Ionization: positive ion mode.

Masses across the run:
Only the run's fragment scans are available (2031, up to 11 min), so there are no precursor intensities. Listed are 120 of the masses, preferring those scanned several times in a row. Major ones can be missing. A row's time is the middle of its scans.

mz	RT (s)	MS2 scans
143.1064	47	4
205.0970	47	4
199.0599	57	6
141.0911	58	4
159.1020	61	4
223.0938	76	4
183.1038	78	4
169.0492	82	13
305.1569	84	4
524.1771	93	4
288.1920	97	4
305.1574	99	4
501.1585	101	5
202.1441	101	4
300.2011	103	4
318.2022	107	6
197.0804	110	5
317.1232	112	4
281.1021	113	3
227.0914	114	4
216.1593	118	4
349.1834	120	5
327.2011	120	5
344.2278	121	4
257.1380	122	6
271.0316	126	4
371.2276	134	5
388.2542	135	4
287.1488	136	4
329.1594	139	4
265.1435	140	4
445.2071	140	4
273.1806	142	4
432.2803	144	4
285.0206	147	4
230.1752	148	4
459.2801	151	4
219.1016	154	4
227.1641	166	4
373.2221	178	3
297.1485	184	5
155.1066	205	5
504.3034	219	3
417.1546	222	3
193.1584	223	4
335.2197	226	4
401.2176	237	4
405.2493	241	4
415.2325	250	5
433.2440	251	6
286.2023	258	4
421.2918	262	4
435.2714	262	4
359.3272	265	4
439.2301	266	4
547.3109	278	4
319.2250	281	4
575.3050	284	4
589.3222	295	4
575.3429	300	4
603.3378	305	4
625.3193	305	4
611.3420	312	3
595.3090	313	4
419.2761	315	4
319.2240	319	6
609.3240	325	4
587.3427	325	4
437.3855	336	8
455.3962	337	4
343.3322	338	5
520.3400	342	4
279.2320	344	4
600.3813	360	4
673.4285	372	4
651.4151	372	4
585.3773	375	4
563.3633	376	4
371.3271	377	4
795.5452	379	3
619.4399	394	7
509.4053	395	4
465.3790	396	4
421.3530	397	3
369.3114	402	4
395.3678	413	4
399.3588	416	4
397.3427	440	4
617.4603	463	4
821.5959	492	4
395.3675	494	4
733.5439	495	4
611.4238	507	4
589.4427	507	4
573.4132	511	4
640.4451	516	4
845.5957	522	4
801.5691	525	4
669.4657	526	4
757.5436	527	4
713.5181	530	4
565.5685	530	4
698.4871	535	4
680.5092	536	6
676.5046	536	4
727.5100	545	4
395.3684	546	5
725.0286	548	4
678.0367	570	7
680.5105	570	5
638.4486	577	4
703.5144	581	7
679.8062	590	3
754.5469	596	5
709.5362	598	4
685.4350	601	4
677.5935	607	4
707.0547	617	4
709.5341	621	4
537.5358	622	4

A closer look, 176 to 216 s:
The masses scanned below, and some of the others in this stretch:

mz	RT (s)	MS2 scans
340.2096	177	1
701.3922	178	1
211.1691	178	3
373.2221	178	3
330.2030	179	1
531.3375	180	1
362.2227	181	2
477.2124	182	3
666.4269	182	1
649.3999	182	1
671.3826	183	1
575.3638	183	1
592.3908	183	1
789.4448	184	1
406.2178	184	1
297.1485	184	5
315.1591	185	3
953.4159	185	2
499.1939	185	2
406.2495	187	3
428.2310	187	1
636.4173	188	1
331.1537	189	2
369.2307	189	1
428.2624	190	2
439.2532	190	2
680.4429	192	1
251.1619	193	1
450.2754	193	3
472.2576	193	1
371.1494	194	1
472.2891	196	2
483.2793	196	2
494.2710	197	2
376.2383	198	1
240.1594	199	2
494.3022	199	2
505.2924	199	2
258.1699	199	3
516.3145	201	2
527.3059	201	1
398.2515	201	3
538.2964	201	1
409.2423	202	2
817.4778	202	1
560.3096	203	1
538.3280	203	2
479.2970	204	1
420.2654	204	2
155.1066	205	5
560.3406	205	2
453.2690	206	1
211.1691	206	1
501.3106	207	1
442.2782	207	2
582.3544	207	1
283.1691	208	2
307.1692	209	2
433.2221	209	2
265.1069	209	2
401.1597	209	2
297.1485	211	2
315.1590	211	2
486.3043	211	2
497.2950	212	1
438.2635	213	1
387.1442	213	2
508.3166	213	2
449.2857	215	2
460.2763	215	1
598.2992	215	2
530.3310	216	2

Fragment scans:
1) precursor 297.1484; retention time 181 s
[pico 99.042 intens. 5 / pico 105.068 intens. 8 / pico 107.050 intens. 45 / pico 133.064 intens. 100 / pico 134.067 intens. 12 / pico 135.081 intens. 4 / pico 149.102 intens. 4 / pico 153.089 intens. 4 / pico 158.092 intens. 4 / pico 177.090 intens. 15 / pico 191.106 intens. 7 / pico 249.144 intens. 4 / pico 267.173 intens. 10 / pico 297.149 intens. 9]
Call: Ion formula C19H21O3+; adduct and structure open. This scan alone may not settle the call.
Peak formulas, by exact mass: 297.149 = C19H21O3+ (precursor) | 191.106 = C12H15O2+ (loss of C7H6O) | 177.090 = C11H13O2+ (loss of C8H8O) | 133.064 = C9H9O+ (loss of C10H12O2) | 107.050 = C7H7O+ (loss of C12H14O2)

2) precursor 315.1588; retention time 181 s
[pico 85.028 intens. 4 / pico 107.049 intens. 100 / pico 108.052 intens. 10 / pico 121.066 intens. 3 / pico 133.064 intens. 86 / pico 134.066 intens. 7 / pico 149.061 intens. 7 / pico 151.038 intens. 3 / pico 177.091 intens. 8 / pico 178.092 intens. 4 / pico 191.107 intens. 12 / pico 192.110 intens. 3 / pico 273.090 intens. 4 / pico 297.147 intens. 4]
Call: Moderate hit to Platyphyllonol, C(C(=O)CCc1ccc(O)cc1)C(O)CCc1ccc(O)cc1; C19H22O4 as [M+H]+. The formula is firmer than the structure.
Peak formulas, by exact mass: 133.064 = C9H9O+ (loss of C10H14O3) | 107.049 = C7H7O+

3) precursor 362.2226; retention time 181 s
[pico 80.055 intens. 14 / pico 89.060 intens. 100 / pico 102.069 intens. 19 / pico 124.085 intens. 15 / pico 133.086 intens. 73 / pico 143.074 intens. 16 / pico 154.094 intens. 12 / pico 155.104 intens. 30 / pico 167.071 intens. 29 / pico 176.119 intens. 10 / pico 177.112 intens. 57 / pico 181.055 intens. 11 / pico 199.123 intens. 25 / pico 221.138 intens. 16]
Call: Fragments with one fitting formula: 89.060 C4H9O2+. Commonly read as 89.060 (polyethylene glycol unit), though other structures fit.

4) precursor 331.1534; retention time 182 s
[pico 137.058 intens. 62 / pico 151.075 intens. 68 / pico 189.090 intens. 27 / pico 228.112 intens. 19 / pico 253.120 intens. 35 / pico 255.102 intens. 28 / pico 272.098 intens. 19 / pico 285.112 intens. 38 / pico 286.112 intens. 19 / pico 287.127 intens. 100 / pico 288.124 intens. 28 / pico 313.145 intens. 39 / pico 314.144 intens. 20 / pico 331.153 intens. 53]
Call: C19H23O5+; most likely C19H22O5 as [M+H]+. No structure assigned.

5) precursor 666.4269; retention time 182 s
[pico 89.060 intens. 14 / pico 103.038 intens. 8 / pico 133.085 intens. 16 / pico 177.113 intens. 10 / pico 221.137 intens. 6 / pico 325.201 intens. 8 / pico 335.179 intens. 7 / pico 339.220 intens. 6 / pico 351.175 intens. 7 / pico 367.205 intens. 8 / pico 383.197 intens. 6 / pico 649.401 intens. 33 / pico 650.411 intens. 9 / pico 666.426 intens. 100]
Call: Tentative composition C29H64NO15+. This scan alone may not settle the call.
Peak formulas, by exact mass: 666.426 = C29H64NO15+ (precursor) | 649.401 = C29H61O15+ (loss of NH3) | 339.220 = C22H29NO2+• | 335.179 = C26H23+ | 325.201 = C18H29O5+ | 221.137 = C10H21O5+ | 177.113 = C8H17O4+ | 133.085 = C6H13O3+ | 89.060 = C4H9O2+

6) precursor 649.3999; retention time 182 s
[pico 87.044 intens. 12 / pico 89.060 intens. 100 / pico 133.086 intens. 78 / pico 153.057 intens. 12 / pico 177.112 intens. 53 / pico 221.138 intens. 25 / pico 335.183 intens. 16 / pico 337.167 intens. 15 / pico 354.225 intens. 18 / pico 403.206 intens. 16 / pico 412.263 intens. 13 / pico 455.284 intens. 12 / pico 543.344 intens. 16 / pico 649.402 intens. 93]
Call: Tentative composition C29H61O15+. Another ion of the same compound would help confirm this.
Peak formulas, by exact mass: 649.402 = C29H61O15+ (precursor) | 455.284 = C21H43O10+ (loss of C8H18O5) | 335.183 = C19H27O5+ | 221.138 = C10H21O5+ | 177.112 = C8H17O4+ | 133.086 = C6H13O3+ | 89.060 = C4H9O2+ | 87.044 = C4H7O2+

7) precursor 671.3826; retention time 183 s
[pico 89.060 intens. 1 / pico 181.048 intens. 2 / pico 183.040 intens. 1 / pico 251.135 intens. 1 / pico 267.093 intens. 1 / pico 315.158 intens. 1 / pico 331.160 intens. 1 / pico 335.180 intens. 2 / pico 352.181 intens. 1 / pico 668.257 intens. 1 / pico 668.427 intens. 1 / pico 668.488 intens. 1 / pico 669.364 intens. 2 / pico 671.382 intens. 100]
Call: Tentative composition C29H60NaO15+. Another ion of the same compound would help confirm this.

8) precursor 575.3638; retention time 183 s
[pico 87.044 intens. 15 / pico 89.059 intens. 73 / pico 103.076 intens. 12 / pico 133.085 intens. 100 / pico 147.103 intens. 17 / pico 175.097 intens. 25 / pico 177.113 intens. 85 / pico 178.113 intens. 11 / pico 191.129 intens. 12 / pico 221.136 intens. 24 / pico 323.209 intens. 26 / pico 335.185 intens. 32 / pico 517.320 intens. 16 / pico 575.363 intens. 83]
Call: C26H55O13+; most likely C26H54O13 as [M+H]+. No structure assigned. Likely class: Organooxygen compounds.
Peak formulas, by exact mass: 575.363 = C26H55O13+ (precursor) | 517.320 = C23H49O12+ (loss of C3H6O) | 175.097 = C8H15O4+ | 133.085 = C6H13O3+ | 89.059 = C4H9O2+ | 87.044 = C4H7O2+

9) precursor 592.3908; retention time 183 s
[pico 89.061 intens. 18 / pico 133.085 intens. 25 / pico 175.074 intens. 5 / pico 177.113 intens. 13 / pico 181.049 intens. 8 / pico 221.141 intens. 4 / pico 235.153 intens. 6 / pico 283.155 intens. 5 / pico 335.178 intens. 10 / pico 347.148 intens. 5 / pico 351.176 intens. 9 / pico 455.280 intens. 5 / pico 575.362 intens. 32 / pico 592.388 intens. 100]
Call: Comes out with scan 8, and together they fit one molecule, C26H54O13, as [M+H]+ there and [M+NH4]+ here. The ion is then C26H58NO13+.

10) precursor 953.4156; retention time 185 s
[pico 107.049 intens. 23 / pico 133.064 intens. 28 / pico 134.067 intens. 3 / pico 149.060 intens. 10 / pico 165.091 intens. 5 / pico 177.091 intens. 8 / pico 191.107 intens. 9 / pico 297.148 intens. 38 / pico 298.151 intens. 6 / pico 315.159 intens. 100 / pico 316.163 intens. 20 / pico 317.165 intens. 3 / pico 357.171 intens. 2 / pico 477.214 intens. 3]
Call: Ion formula C50H65O18+; adduct and structure open. Likely class: Diarylheptanoids.
Peak formulas, by exact mass: 315.159 = C19H23O4+ | 297.148 = C19H21O3+ | 191.107 = C12H15O2+ | 177.091 = C11H13O2+ | 165.091 = C10H13O2+ | 149.060 = C9H9O2+ | 133.064 = C9H9O+ | 107.049 = C7H7O+

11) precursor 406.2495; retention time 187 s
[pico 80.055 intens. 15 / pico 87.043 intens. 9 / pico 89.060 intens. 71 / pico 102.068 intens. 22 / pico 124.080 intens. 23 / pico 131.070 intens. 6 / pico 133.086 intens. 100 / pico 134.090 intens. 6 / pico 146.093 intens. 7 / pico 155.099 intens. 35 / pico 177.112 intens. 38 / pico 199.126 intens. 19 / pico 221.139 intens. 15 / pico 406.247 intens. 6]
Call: Fragments with one fitting formula: 89.060 C4H9O2+, 87.043 C4H7O2+. Commonly read as 89.060 (polyethylene glycol unit), though other structures fit.

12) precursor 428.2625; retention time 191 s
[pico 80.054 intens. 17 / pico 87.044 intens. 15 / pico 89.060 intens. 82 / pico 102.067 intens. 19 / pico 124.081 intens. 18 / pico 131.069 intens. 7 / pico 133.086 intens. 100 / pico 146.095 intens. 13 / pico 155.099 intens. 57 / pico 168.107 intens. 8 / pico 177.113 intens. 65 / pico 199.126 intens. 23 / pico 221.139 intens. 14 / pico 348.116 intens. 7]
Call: Tentative composition C22H38NO7+. This scan alone may not settle the call.
Peak formulas, by exact mass: 221.139 = C10H21O5+ | 177.113 = C8H17O4+ | 133.086 = C6H13O3+ | 131.069 = C6H11O3+ | 89.060 = C4H9O2+ | 87.044 = C4H7O2+

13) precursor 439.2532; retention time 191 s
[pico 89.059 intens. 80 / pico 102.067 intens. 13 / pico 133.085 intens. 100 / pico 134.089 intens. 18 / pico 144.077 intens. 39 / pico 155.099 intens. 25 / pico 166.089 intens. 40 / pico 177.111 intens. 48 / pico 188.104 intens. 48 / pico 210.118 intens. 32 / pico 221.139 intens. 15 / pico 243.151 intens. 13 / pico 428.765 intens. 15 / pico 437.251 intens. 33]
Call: Fragments with one fitting formula: 144.077 C5H10N3O2+, 89.059 C4H9O2+. Commonly read as 89.059 (polyethylene glycol unit), though other structures fit.

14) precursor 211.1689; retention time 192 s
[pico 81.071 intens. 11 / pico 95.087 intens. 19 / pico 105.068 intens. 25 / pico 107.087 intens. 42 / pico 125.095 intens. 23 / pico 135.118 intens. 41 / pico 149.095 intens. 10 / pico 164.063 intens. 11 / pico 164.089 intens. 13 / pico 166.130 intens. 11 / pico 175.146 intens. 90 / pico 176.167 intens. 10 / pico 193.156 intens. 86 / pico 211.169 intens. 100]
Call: Ion formula C13H23O2+; adduct and structure open.

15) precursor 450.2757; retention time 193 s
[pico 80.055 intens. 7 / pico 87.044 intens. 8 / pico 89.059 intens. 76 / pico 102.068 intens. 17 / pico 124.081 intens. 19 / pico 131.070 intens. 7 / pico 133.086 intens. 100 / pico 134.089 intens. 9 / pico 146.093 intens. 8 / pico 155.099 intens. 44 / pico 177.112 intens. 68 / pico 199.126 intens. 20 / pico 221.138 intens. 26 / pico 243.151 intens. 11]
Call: Fragments with one fitting formula: 131.070 C6H11O3+, 89.059 C4H9O2+, 87.044 C4H7O2+. Commonly read as 89.059 (polyethylene glycol unit), though other structures fit.

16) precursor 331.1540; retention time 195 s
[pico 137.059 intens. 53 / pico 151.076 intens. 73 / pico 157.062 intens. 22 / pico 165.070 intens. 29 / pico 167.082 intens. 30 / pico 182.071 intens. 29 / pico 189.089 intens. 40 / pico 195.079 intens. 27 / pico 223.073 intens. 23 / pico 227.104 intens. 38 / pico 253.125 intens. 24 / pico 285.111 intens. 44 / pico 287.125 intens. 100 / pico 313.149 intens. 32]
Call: Ion formula C19H23O5+; adduct and structure open.

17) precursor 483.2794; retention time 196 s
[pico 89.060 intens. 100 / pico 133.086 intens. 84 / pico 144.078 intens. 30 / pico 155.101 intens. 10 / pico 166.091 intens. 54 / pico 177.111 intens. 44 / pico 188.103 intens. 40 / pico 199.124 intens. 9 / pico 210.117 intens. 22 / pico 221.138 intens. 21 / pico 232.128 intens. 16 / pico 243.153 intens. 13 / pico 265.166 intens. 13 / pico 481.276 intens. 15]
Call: Fragments with one fitting formula: 133.086 C6H13O3+, 89.060 C4H9O2+. Commonly read as 133.086 (polyethylene glycol unit), 89.060 (polyethylene glycol unit), though other structures fit.

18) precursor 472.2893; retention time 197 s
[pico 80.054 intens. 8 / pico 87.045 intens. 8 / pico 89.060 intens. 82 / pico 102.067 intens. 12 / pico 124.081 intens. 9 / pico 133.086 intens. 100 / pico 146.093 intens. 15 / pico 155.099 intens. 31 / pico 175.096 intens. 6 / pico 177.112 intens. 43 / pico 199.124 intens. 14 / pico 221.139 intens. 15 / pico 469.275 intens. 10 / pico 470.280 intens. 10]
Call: Tentative composition C24H42NO8+. This scan alone may not settle the call.
Peak formulas, by exact mass: 177.112 = C8H17O4+ | 175.096 = C8H15O4+ | 133.086 = C6H13O3+ | 89.060 = C4H9O2+

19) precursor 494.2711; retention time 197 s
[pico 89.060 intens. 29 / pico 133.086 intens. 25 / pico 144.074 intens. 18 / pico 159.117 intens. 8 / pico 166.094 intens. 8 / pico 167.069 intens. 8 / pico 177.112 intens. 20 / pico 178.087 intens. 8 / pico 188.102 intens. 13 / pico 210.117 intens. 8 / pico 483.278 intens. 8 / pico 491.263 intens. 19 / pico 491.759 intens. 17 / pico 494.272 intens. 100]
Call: Tentative composition C24H41NNaO8+. Another ion of the same compound would help confirm this.

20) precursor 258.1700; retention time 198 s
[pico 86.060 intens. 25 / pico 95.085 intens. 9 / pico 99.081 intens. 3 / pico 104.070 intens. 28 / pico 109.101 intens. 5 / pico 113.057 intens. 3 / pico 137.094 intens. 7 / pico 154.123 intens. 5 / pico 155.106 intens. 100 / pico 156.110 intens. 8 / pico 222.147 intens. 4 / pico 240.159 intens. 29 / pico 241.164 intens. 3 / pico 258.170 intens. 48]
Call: C13H24NO4+; most likely C13H23NO4 as [M+H]+. No structure assigned.
Peak formulas, by exact mass: 258.170 = C13H24NO4+ (precursor) | 240.159 = C13H22NO3+ (loss of H2O) | 155.106 = C9H15O2+ (loss of C4H9NO2) | 154.123 = C9H16NO+ (loss of C4H8O3) | 109.101 = C8H13+ (loss of C5H11NO4) | 104.070 = C4H10NO2+ (loss of C9H14O2) | 95.085 = C7H11+ (loss of C6H13NO4) | 86.060 = C4H8NO+ (loss of C9H16O3)

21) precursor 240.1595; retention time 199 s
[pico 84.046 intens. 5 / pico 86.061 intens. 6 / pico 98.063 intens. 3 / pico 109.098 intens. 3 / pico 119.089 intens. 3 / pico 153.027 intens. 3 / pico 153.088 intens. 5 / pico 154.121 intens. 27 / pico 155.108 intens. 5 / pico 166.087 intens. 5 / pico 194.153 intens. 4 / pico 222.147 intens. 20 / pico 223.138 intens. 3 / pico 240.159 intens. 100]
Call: Comes out with scan 20, and together they fit one molecule, C13H23NO4, as [M+H]+ there and [M+H-H2O]+ here. That would make the ion C13H22NO3+.

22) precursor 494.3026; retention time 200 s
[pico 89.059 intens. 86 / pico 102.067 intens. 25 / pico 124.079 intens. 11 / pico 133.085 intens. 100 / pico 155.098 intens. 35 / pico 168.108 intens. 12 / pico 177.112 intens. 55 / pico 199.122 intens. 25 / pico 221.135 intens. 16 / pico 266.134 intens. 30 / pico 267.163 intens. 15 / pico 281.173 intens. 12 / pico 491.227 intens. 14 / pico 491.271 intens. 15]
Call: Fragments with one fitting formula: 89.059 C4H9O2+. Commonly read as 89.059 (polyethylene glycol unit), though other structures fit.

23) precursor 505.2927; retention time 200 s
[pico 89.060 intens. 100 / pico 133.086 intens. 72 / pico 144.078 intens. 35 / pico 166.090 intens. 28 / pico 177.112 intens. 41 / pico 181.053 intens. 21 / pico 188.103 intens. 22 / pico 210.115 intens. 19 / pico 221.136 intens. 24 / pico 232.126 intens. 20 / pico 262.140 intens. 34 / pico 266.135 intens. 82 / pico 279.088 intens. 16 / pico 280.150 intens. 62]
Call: Fragments with one fitting formula: 133.086 C6H13O3+, 89.060 C4H9O2+. Commonly read as 133.086 (polyethylene glycol unit), 89.060 (polyethylene glycol unit), though other structures fit.

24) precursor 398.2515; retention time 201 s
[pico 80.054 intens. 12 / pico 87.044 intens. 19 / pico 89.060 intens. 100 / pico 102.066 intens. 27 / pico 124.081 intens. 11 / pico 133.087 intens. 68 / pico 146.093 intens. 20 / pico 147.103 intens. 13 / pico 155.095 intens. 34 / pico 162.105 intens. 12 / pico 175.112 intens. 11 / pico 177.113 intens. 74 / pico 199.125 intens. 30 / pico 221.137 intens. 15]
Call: Tentative composition C21H36NO6+. This scan alone may not settle the call.
Peak formulas, by exact mass: 175.112 = C12H15O+ | 87.044 = C4H7O2+

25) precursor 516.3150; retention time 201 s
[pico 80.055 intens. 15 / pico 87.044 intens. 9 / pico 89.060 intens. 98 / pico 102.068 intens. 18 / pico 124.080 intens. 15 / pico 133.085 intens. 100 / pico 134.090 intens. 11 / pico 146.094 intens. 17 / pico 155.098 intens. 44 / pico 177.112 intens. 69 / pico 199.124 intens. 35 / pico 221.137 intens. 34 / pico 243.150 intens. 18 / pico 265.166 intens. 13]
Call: Tentative composition C26H46NO9+. This scan alone may not settle the call.
Peak formulas, by exact mass: 265.166 = C15H23NO3+• | 177.112 = C8H17O4+ | 133.085 = C6H13O3+ | 89.060 = C4H9O2+ | 87.044 = C4H7O2+

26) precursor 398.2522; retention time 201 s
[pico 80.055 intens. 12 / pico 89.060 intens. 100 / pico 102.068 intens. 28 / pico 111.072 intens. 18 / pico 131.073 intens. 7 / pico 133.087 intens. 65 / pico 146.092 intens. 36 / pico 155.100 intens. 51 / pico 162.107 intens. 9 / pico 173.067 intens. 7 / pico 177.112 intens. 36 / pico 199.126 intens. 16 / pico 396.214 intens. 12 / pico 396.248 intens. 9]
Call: Tentative composition C21H36NO6+. This scan alone may not settle the call.

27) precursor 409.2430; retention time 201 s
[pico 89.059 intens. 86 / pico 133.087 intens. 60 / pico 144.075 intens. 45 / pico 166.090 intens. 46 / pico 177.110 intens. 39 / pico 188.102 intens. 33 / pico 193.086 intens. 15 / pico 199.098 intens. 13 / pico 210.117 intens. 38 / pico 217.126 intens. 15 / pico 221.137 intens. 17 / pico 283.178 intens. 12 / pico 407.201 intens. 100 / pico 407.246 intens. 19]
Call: Tentative composition C19H37O9+. Some main peaks are unassigned, so the spectrum may be mixed.

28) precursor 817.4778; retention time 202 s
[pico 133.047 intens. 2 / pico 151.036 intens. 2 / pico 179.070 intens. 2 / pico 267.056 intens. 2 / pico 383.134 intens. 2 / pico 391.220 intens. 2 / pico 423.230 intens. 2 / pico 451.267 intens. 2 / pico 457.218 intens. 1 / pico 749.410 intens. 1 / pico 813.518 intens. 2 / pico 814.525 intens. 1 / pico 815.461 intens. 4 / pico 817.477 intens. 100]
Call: Tentative composition C38H73O18+. Another ion of the same compound would help confirm this.

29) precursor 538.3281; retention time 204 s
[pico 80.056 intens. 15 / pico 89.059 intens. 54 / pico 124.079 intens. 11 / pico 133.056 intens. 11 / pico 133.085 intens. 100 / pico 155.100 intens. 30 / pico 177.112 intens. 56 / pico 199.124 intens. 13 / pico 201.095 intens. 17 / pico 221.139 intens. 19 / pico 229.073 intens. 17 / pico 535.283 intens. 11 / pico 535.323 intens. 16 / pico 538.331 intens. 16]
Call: Fragments with one fitting formula: 89.059 C4H9O2+. Commonly read as 89.059 (polyethylene glycol unit), though other structures fit.

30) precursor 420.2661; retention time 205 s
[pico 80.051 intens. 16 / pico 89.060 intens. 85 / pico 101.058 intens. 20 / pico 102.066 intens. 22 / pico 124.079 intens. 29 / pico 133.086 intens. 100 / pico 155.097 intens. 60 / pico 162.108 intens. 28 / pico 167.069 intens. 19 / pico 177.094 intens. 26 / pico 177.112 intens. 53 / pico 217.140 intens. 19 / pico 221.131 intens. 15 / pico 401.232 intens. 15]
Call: Fragments with one fitting formula: 133.086 C6H13O3+, 89.060 C4H9O2+. Commonly read as 133.086 (polyethylene glycol unit), 89.060 (polyethylene glycol unit), though other structures fit.

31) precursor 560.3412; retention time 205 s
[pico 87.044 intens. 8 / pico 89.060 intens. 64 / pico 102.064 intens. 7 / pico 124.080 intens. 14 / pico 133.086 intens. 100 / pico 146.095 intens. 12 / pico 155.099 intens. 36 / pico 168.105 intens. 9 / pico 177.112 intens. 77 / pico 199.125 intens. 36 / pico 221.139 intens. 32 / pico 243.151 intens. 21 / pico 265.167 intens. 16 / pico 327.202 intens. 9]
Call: Tentative composition C28H50NO10+. This scan alone may not settle the call.
Peak formulas, by exact mass: 327.202 = C14H31O8+ | 265.167 = C15H23NO3+• | 221.139 = C10H21O5+ | 177.112 = C8H17O4+ | 133.086 = C6H13O3+ | 89.060 = C4H9O2+ | 87.044 = C4H7O2+

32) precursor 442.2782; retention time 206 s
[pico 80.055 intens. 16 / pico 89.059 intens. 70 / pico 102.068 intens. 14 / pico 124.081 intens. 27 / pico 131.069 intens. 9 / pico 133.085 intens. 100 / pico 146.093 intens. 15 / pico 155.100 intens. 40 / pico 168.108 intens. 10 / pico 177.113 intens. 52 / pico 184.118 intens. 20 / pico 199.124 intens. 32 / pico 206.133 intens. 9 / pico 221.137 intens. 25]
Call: Tentative composition C23H40NO7+. This scan alone may not settle the call.

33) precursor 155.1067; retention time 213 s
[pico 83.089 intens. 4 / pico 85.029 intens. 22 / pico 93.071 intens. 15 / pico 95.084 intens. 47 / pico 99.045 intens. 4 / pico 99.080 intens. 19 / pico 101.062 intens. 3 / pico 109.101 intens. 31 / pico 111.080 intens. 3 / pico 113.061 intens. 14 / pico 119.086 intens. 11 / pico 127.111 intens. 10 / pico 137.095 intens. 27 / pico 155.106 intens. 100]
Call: C9H15O2+; most likely C9H14O2 as [M+H]+. No structure assigned. Likely class: Lactones. This scan alone may not settle the call.
Peak formulas, by exact mass: 155.106 = C9H15O2+ (precursor) | 127.111 = C8H15O+ (loss of CO) | 119.086 = C9H11+ (loss of 2 H2O) | 113.061 = C6H9O2+ (loss of C3H6) | 111.080 = C7H11O+ (loss of C2H4O) | 109.101 = C8H13+ (loss of CH2O2) | 99.080 = C6H11O+ (loss of C3H4O) | 99.045 = C5H7O2+ (loss of C4H8) | 85.029 = C4H5O2+ (loss of C5H10)
Possible structures for C9H14O2 [M+H]+ (probability): Octahydrocoumarin, trans-(-)-, O=C1CCC2CCCCC2O1, p=30% | 5-pent-1-enyloxolan-2-one, CCCC=CC1CCC(=O)O1, p=16% | 5-(3-methylbut-1-enyl)oxolan-2-one, CC(C)C=CC1CCC(=O)O1, p=4% | 5-(2,2-dimethylcyclopropyl)oxolan-2-one, CC1(C)CC1C1CCC(=O)O1, p=3% | none of these, p=47%

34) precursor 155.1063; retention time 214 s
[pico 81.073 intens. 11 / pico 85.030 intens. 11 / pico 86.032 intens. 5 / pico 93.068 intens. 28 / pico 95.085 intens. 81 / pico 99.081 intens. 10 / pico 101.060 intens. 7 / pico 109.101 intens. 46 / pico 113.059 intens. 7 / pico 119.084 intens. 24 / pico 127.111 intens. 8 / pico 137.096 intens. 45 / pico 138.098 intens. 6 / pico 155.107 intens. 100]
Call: C9H15O2+; most likely C9H14O2 as [M+H]+. No structure assigned.
Peak formulas, by exact mass: 155.107 = C9H15O2+ (precursor) | 137.096 = C9H13O+ (loss of H2O) | 127.111 = C8H15O+ (loss of CO) | 113.059 = C6H9O2+ (loss of C3H6) | 109.101 = C8H13+ (loss of CH2O2) | 101.060 = C5H9O2+ (loss of C4H6) | 99.081 = C6H11O+ (loss of C3H4O) | 95.085 = C7H11+ (loss of C2H4O2)
Possible structures for C9H14O2 [M+H]+ (probability): 5-pent-1-enyloxolan-2-one, CCCC=CC1CCC(=O)O1, p=14% | 5-(3-methylbut-1-enyl)oxolan-2-one, CC(C)C=CC1CCC(=O)O1, p=4% | none of these, p=82%

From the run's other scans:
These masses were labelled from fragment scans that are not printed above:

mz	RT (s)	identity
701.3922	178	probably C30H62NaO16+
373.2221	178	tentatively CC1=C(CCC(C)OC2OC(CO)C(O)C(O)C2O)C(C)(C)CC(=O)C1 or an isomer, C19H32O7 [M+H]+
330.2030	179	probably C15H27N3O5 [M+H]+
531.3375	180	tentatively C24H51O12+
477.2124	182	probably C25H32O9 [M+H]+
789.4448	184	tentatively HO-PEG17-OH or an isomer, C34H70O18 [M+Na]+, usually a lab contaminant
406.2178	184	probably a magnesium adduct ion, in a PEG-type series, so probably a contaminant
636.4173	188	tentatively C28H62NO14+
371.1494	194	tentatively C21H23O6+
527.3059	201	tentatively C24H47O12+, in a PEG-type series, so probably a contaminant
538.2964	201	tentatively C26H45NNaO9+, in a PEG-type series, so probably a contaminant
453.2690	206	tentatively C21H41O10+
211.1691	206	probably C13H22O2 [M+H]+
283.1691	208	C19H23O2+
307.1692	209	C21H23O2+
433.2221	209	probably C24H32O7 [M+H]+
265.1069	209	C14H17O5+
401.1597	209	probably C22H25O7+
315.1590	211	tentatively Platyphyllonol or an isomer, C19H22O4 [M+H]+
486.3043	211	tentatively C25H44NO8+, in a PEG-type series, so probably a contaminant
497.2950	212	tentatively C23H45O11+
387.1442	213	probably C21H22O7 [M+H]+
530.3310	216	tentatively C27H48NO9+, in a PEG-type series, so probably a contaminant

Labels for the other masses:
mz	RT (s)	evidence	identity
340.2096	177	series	probably a PEG-type polymer or detergent, one of a series 44.026 Da apart in neutral mass
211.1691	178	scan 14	probably C13H23O2+
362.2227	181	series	probably a PEG-type polymer or detergent, one of a series 44.026 Da apart in neutral mass
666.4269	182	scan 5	tentatively C29H64NO15+
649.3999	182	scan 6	tentatively C29H61O15+
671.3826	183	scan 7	tentatively C29H60NaO15+
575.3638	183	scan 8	probably C26H54O13 [M+H]+
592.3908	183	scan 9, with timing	probably [M+NH4]+ of the molecule that gives 575.3638 (C26H54O13)
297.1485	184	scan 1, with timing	probably [M+H-H2O]+ of the molecule that gives 315.1591 (tentatively Platyphyllonol or an isomer)
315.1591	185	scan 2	tentatively Platyphyllonol or an isomer, C19H22O4 [M+H]+
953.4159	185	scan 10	C50H65O18+
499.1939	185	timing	probably [M+Na]+ of the molecule that gives 477.2124 (C25H32O9)
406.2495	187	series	probably a PEG-type polymer or detergent, one of a series 44.026 Da apart in neutral mass
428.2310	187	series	probably a PEG-type polymer or detergent, one of a series 44.026 Da apart in neutral mass
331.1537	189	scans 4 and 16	probably C19H22O5 [M+H]+
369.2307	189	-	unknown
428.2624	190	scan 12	tentatively C22H38NO7+, in a PEG-type series, so probably a contaminant
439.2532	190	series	probably a PEG-type polymer or detergent, one of a series 44.026 Da apart in neutral mass
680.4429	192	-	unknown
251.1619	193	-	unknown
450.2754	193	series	probably a PEG-type polymer or detergent, one of a series 44.026 Da apart in neutral mass
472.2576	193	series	probably a PEG-type polymer or detergent, one of a series 44.026 Da apart in neutral mass
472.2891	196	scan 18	tentatively C24H42NO8+, in a PEG-type series, so probably a contaminant
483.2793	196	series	probably a PEG-type polymer or detergent, one of a series 44.026 Da apart in neutral mass
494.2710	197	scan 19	tentatively C24H41NNaO8+, in a PEG-type series, so probably a contaminant
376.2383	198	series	probably a PEG-type polymer or detergent, one of a series 44.026 Da apart in neutral mass
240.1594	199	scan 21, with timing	probably [M+H-H2O]+ of the molecule that gives 258.1699 (C13H23NO4)
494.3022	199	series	probably a PEG-type polymer or detergent, one of a series 44.026 Da apart in neutral mass
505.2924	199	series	probably a PEG-type polymer or detergent, one of a series 44.026 Da apart in neutral mass
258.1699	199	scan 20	probably C13H23NO4 [M+H]+
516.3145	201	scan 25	tentatively C26H46NO9+, in a PEG-type series, so probably a contaminant
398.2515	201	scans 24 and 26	tentatively C21H36NO6+, in a PEG-type series, so probably a contaminant
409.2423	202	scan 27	tentatively C19H37O9+ (the spectrum may be mixed)
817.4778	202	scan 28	tentatively C38H73O18+
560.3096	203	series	probably a PEG-type polymer or detergent, one of a series 44.026 Da apart in neutral mass
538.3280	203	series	probably a PEG-type polymer or detergent, one of a series 44.026 Da apart in neutral mass
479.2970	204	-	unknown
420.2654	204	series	probably a PEG-type polymer or detergent, one of a series 44.026 Da apart in neutral mass
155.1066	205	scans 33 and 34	probably C9H14O2 [M+H]+
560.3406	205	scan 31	tentatively C28H50NO10+, in a PEG-type series, so probably a contaminant
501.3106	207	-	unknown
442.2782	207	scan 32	tentatively C23H40NO7+, in a PEG-type series, so probably a contaminant
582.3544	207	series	probably a PEG-type polymer or detergent, one of a series 44.026 Da apart in neutral mass
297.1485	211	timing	probably [M+H-H2O]+ of the molecule that gives 315.1590 (tentatively Platyphyllonol or an isomer)
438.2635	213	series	probably a PEG-type polymer or detergent, one of a series 44.026 Da apart in neutral mass
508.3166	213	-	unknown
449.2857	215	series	probably a PEG-type polymer or detergent, one of a series 44.026 Da apart in neutral mass
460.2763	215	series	probably a PEG-type polymer or detergent, one of a series 44.026 Da apart in neutral mass
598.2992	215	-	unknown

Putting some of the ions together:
- At 182 s, 2 masses probably come from one molecule, C25H32O9: 477.2124 [M+H]+ and 499.1939 [M+Na]+.
- At 183 s, 2 masses probably come from one molecule, C26H54O13: 575.3638 [M+H]+ and 592.3908 [M+NH4]+.
- At 185 s, 2 masses probably come from one molecule, tentatively Platyphyllonol or an isomer (C19H22O4): 315.1591 [M+H]+ and 297.1485 [M+H-H2O]+.
- At 199 s, 2 masses probably come from one molecule, C13H23NO4: 258.1699 [M+H]+ and 240.1594 [M+H-H2O]+.
- At 211 s, 2 masses probably come from one molecule, tentatively Platyphyllonol or an isomer (C19H22O4): 315.1590 [M+H]+ and 297.1485 [M+H-H2O]+.